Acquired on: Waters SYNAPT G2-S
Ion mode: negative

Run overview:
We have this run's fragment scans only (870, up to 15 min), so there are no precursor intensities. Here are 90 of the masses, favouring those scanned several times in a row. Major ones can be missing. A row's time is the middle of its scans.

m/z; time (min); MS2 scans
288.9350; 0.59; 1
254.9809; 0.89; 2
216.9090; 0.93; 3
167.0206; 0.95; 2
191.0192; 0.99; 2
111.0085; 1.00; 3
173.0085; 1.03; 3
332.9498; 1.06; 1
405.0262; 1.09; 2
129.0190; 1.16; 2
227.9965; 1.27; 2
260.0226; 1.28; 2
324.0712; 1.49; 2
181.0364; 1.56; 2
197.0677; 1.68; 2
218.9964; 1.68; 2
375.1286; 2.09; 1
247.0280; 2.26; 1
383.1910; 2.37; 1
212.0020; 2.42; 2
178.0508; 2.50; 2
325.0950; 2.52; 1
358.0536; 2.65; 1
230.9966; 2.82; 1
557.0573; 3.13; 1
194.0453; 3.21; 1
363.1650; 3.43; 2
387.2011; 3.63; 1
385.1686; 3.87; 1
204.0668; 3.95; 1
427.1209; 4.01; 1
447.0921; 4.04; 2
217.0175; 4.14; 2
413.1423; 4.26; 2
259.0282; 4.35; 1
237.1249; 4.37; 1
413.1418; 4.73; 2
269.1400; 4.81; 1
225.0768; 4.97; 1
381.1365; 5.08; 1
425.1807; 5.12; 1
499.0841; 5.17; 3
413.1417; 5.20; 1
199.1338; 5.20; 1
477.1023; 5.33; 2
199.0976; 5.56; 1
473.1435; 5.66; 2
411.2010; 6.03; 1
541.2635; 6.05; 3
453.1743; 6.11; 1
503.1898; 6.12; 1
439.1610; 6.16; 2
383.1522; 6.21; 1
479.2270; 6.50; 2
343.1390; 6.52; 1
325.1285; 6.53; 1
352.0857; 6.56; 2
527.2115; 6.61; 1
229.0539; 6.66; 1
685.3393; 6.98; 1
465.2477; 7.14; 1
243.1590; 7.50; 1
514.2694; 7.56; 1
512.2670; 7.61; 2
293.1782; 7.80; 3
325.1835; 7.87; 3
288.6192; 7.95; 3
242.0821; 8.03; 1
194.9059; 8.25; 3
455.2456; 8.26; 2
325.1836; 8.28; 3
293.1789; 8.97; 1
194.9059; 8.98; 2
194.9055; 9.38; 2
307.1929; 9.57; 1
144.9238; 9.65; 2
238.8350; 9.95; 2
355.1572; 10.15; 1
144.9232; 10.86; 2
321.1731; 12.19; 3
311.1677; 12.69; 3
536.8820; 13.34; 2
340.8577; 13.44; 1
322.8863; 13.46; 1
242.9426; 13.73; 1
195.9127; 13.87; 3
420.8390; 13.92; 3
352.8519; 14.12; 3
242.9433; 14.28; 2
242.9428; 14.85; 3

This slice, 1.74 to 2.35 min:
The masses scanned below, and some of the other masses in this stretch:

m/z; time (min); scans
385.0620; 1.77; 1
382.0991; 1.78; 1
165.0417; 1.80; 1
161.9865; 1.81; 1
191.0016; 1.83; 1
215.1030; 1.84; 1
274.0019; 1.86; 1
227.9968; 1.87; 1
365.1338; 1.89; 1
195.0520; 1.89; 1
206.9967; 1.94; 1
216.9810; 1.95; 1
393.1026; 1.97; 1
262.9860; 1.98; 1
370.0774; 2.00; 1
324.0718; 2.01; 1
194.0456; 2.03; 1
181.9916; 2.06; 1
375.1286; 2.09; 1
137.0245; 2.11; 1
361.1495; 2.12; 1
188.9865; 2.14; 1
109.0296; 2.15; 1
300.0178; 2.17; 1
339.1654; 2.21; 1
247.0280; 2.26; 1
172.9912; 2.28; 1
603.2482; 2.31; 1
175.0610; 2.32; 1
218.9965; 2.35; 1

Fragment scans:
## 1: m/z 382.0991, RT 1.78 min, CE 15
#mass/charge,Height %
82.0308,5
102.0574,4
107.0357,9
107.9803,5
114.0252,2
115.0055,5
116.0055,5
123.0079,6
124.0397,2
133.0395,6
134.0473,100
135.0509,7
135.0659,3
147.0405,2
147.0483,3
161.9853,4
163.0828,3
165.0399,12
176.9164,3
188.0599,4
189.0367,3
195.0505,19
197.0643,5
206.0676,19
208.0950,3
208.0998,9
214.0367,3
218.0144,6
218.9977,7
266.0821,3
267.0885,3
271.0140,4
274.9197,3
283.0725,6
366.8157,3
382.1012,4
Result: C14H16N5O8-; most likely C14H17N5O8 as [M-H]-. No structure assigned. Estimated probability 0.86.
Peak assignments:
  382.1012 = C14H16N5O8- precursor
  208.0998 = C11H14NO3-
  195.0505 = C6H11O7-
  165.0399 = C5H9O6-
  82.0308 = C4H4NO-
Candidates for C14H17N5O8 [M-H]-, with the chance of each:
  S-N6-succinyladenosine, O=C(O)CC(Nc1ncnc2c1ncn2C1OC(CO)C(O)C1O)C(=O)O (18%)
  other (82%)

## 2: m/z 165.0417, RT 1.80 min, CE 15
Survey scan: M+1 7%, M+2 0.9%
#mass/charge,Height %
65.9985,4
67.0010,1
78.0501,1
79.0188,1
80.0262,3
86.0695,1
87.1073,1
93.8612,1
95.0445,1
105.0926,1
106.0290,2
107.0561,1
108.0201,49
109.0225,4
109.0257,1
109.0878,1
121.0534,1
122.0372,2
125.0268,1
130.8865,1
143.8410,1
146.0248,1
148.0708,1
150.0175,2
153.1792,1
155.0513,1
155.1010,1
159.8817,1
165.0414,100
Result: Tentatively 1-Methylxanthine, Cn1c(=O)[nH]c2nc[nH]c2c1=O (C6H6N4O2, [M-H]-). Estimated probability 0.55.
Peak assignments:
  165.0414 = C6H5N4O2- precursor
  108.0201 = C4H2N3O-
  80.0262 = C3H2N3-
  65.9985 = C3NO-
Candidates for C6H6N4O2 [M-H]-, with the chance of each:
  1-Methylxanthine, Cn1c(=O)[nH]c2nc[nH]c2c1=O (55%)
  3-imino-5-methylpyrrolo[3,4-c]pyrazole-4,6-diol, Cn1c(O)c2c(c1O)C(=N)N=N2 (27%)
  other (18%)

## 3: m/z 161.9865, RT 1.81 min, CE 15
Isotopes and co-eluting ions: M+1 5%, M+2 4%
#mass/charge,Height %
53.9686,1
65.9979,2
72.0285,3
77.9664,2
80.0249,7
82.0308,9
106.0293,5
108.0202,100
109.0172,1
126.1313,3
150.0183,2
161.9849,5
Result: Ion formula probably C4H4NO4S-. This scan alone may not settle the call. Much of the strong signal is not assigned to this ion.

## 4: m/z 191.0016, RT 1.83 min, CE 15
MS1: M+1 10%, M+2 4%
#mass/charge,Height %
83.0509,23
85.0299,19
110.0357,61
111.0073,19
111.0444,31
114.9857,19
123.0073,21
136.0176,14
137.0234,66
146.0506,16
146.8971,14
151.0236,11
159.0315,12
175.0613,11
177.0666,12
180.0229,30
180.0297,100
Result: Losses from the precursor: SO3 to 111.0444. No formula scored well. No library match.

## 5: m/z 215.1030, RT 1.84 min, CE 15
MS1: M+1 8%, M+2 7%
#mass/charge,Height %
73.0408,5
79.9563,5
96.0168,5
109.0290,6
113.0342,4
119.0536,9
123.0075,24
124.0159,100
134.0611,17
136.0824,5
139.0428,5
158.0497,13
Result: Ion formula probably C9H15N2O4-. This scan alone may not settle the call. Estimated probability 0.70.
Peak assignments:
  134.0611 = C8H8NO-
  109.0290 = C6H5O2-
  73.0408 = C2H5N2O-
Candidates for C9H16N2O4 [M-H]-, with the chance of each:
  2,5-Bis(acetylamino)pentanoic acid, CC(=O)NCCCC(NC(C)=O)C(=O)O (28%)
  other (72%)

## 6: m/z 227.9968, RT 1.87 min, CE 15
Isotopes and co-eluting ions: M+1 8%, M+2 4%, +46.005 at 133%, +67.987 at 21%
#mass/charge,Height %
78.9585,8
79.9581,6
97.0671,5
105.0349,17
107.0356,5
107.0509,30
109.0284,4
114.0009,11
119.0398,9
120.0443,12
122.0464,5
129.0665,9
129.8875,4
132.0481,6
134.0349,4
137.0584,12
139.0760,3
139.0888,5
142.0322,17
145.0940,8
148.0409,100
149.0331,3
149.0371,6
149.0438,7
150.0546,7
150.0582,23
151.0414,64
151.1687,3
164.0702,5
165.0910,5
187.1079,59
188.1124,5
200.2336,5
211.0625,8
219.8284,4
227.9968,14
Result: Ion formula probably C8H6NO5S-. Much of the strong signal is not assigned to this ion.

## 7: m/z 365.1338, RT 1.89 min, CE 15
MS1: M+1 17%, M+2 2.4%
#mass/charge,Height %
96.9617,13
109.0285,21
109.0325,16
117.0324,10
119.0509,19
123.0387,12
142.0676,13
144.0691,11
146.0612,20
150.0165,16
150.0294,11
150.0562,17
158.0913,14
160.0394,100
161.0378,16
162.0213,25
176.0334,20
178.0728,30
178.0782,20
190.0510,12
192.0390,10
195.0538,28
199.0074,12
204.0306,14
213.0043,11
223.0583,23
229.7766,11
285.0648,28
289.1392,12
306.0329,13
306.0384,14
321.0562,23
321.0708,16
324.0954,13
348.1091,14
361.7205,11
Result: [M-H]- of C17H22N2O7; a weak lead is Tryptophan 2-C-mannoside, NC(Cc1c(C2OC(CO)C(O)C(O)C2O)[nH]c2ccccc12)C(=O)O or something close to it. This scan alone may not settle the call. Estimated probability 0.63.
Peak assignments:
  348.1091 = C17H18NO7-
  321.0708 = C14H13N2O7-
  223.0583 = C6H11N2O7-
  213.0043 = C8H5O7-
  204.0306 = C10H6NO4-
  190.0510 = C10H8NO3-
  178.0728 = C6H12NO5-
  160.0394 = C9H6NO2-
  150.0562 = C8H8NO2-
  146.0612 = C9H8NO-
  142.0676 = C10H8N-
  119.0509 = C8H7O-
  109.0285 = C6H5O2-
Candidates for C17H22N2O7 [M-H]-, with the chance of each:
  Tryptophan 2-C-mannoside, NC(Cc1c(C2OC(CO)C(O)C(O)C2O)[nH]c2ccccc12)C(=O)O (35%)
  O=C(O)C1Cc2c([nH]c3ccccc23)C(C(O)C(O)C(O)C(O)CO)N1 (12%)
  other (53%)

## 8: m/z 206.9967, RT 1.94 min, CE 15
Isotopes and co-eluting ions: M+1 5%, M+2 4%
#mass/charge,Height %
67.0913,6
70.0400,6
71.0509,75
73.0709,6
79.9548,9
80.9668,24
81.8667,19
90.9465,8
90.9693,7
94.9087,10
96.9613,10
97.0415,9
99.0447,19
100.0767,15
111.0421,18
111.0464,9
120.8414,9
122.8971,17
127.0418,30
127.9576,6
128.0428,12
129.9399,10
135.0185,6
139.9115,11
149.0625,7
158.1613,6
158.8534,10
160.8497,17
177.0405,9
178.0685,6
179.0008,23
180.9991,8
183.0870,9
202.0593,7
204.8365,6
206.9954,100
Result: Ion formula probably C6H7O6S-.

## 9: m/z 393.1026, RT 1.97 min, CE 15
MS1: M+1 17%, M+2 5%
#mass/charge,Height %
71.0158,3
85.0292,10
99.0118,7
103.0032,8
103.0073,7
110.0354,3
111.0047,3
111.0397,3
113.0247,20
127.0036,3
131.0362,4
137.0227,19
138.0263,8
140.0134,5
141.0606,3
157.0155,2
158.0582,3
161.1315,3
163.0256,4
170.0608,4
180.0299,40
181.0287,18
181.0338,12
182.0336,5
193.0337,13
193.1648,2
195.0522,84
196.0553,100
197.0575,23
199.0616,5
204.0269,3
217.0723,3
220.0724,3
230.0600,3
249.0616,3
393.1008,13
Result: No formula scored well. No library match.

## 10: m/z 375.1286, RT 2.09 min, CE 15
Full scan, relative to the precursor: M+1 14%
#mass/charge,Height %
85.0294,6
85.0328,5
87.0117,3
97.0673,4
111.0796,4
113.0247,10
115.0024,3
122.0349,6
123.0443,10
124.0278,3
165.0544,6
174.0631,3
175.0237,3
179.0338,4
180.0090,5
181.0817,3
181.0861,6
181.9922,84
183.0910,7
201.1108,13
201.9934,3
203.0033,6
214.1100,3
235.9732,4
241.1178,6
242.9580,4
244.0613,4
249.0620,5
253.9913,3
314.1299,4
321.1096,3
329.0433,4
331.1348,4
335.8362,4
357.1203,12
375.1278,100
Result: The ion is C16H23O10-. This scan alone may not settle the call.

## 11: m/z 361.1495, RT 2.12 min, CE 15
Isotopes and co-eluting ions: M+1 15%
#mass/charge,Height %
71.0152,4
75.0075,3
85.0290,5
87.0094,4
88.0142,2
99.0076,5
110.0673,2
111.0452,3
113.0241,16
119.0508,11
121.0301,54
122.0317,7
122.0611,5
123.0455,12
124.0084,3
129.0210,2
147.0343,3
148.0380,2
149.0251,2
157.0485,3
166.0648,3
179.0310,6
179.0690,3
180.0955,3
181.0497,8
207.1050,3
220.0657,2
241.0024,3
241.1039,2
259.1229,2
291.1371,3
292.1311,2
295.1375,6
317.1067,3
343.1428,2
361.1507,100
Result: Ion formula probably C16H25O9-. This scan alone may not settle the call. Estimated probability 0.82.
Peak assignments:
  361.1507 = C16H25O9- precursor
  343.1428 = C16H23O8-
  295.1375 = C12H23O8-
  181.0497 = C9H9O4-
  123.0455 = C7H7O2-
  121.0301 = C7H5O2-
  119.0508 = C8H7O-
  113.0241 = C5H5O3-
  111.0452 = C6H7O2-
  99.0076 = C4H3O3-
  87.0094 = C3H3O3-
  85.0290 = C4H5O2-
  75.0075 = C2H3O3-
  71.0152 = C3H3O2-

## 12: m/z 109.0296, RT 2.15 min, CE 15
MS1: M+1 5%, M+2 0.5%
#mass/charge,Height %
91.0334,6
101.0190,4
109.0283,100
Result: The ion is C6H5O2-. May be an in-source fragment.

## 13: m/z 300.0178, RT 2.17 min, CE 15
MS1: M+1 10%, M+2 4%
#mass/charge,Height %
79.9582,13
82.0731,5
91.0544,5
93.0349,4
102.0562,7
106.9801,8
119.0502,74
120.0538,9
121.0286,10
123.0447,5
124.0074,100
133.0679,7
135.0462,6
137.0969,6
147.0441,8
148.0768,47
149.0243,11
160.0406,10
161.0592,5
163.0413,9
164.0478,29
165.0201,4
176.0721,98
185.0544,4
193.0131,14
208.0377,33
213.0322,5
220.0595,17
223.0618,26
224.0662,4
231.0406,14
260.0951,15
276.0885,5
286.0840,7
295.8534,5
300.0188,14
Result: C11H10NO7S-; most likely C11H11NO7S as [M-H]-. No structure assigned. Estimated probability 0.96.
Peak assignments:
  300.0188 = C11H10NO7S- precursor
  193.0131 = C9H5O5-
  176.0721 = C10H10NO2-
  165.0201 = C8H5O4-
  163.0413 = C9H7O3-
  160.0406 = C9H6NO2-
  149.0243 = C8H5O3-
  148.0768 = C9H10NO-
  147.0441 = C9H7O2-
  135.0462 = C8H7O2-
  123.0447 = C7H7O2-
  121.0286 = C7H5O2-
  119.0502 = C8H7O-
  106.9801 = C2H3O3S-
  93.0349 = C6H5O-
  91.0544 = C7H7-
Candidates for C11H11NO7S [M-H]-, with the chance of each:
  2-[[(E)-3-(3-sulfooxyphenyl)prop-2-enoyl]amino]acetic acid, O=C(O)CNC(=O)C=Cc1cccc(OS(=O)(=O)O)c1 (20%)
  C=C(C(=O)NCC(=O)O)c1ccc(OS(=O)(=O)O)cc1 (in silico) (3%)
  other (77%)

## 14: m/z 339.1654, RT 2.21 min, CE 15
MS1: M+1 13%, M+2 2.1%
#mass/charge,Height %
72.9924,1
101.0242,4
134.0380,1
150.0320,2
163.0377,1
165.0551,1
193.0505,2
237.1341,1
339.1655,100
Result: Formula candidates: C15H23N4O5-, score 0.11. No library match.

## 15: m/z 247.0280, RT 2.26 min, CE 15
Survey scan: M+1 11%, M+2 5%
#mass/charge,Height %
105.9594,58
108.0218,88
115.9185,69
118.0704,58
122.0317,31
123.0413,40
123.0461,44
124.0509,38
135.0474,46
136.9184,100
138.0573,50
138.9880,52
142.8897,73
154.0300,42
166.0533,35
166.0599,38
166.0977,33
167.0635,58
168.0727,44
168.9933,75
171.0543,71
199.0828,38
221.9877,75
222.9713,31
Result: Ion formula probably C9H11O6S-. This scan alone may not settle the call. Much of the strong signal is not assigned to this ion.

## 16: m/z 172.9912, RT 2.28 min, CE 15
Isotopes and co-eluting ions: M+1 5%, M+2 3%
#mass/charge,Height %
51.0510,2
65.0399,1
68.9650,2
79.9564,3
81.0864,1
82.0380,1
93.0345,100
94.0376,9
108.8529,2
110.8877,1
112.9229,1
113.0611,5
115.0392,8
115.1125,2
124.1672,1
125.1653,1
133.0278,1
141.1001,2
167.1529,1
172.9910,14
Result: C6H5O4S-; most likely C6H6O4S as [M-H]-. No structure assigned. This scan alone may not settle the call. Estimated probability 0.89.
Peak assignments:
  172.9910 = C6H5O4S- precursor
  93.0345 = C6H5O-

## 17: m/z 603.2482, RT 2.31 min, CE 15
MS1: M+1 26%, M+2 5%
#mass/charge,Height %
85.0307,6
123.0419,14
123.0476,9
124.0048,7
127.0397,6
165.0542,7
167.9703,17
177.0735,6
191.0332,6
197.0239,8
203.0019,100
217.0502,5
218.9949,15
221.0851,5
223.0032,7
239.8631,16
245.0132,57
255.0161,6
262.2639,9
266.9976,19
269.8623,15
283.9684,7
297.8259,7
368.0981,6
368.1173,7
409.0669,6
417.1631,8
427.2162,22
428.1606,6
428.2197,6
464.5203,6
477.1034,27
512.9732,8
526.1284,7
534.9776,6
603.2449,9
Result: Losses from the precursor: C6H8O6 to 427.2162. No formula scored well. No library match.

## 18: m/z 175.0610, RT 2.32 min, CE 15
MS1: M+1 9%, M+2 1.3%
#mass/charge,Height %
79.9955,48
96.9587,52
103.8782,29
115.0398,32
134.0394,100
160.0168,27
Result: The ion is C7H11O5-. This scan alone may not settle the call. Much of the strong signal is not assigned to this ion.

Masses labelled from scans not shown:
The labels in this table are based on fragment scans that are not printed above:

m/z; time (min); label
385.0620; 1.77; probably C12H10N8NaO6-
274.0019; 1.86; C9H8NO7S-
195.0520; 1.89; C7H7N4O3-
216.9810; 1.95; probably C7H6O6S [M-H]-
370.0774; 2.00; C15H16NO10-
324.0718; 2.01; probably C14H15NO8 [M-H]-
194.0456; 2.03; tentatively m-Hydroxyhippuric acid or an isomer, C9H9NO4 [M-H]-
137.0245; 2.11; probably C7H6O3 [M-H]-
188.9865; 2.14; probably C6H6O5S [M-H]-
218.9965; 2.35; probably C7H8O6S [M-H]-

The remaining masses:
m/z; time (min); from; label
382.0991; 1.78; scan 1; probably C14H17N5O8 [M-H]-
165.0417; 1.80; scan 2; tentatively 1-Methylxanthine, C6H6N4O2 [M-H]-
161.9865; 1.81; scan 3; tentatively C4H4NO4S- (the spectrum may be mixed)
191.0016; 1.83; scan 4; unknown
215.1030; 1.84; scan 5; tentatively C9H15N2O4-
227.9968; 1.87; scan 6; tentatively C8H6NO5S- (the spectrum may be mixed)
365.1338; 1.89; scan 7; tentatively Tryptophan 2-C-mannoside or an isomer, C17H22N2O7 [M-H]-
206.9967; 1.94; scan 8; tentatively C6H7O6S-
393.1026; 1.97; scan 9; unknown
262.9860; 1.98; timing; probably [M+HCOO]- of the molecule that gives 216.9810 (C7H6O6S)
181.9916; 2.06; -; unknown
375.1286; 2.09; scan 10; probably C16H23O10-
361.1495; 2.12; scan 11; tentatively C16H25O9-
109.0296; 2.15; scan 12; probably C6H5O2-
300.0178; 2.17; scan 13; probably C11H11NO7S [M-H]-
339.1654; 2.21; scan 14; unknown
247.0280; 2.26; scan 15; tentatively C9H11O6S- (the spectrum may be mixed)
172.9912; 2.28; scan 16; probably C6H6O4S [M-H]-
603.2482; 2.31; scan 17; unknown
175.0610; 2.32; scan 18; probably C7H11O5- (the spectrum may be mixed)

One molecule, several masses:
- At 1.95 min, 2 masses probably come from one molecule, C7H6O6S: 216.9810 [M-H]- and 262.9860 [M+HCOO]-.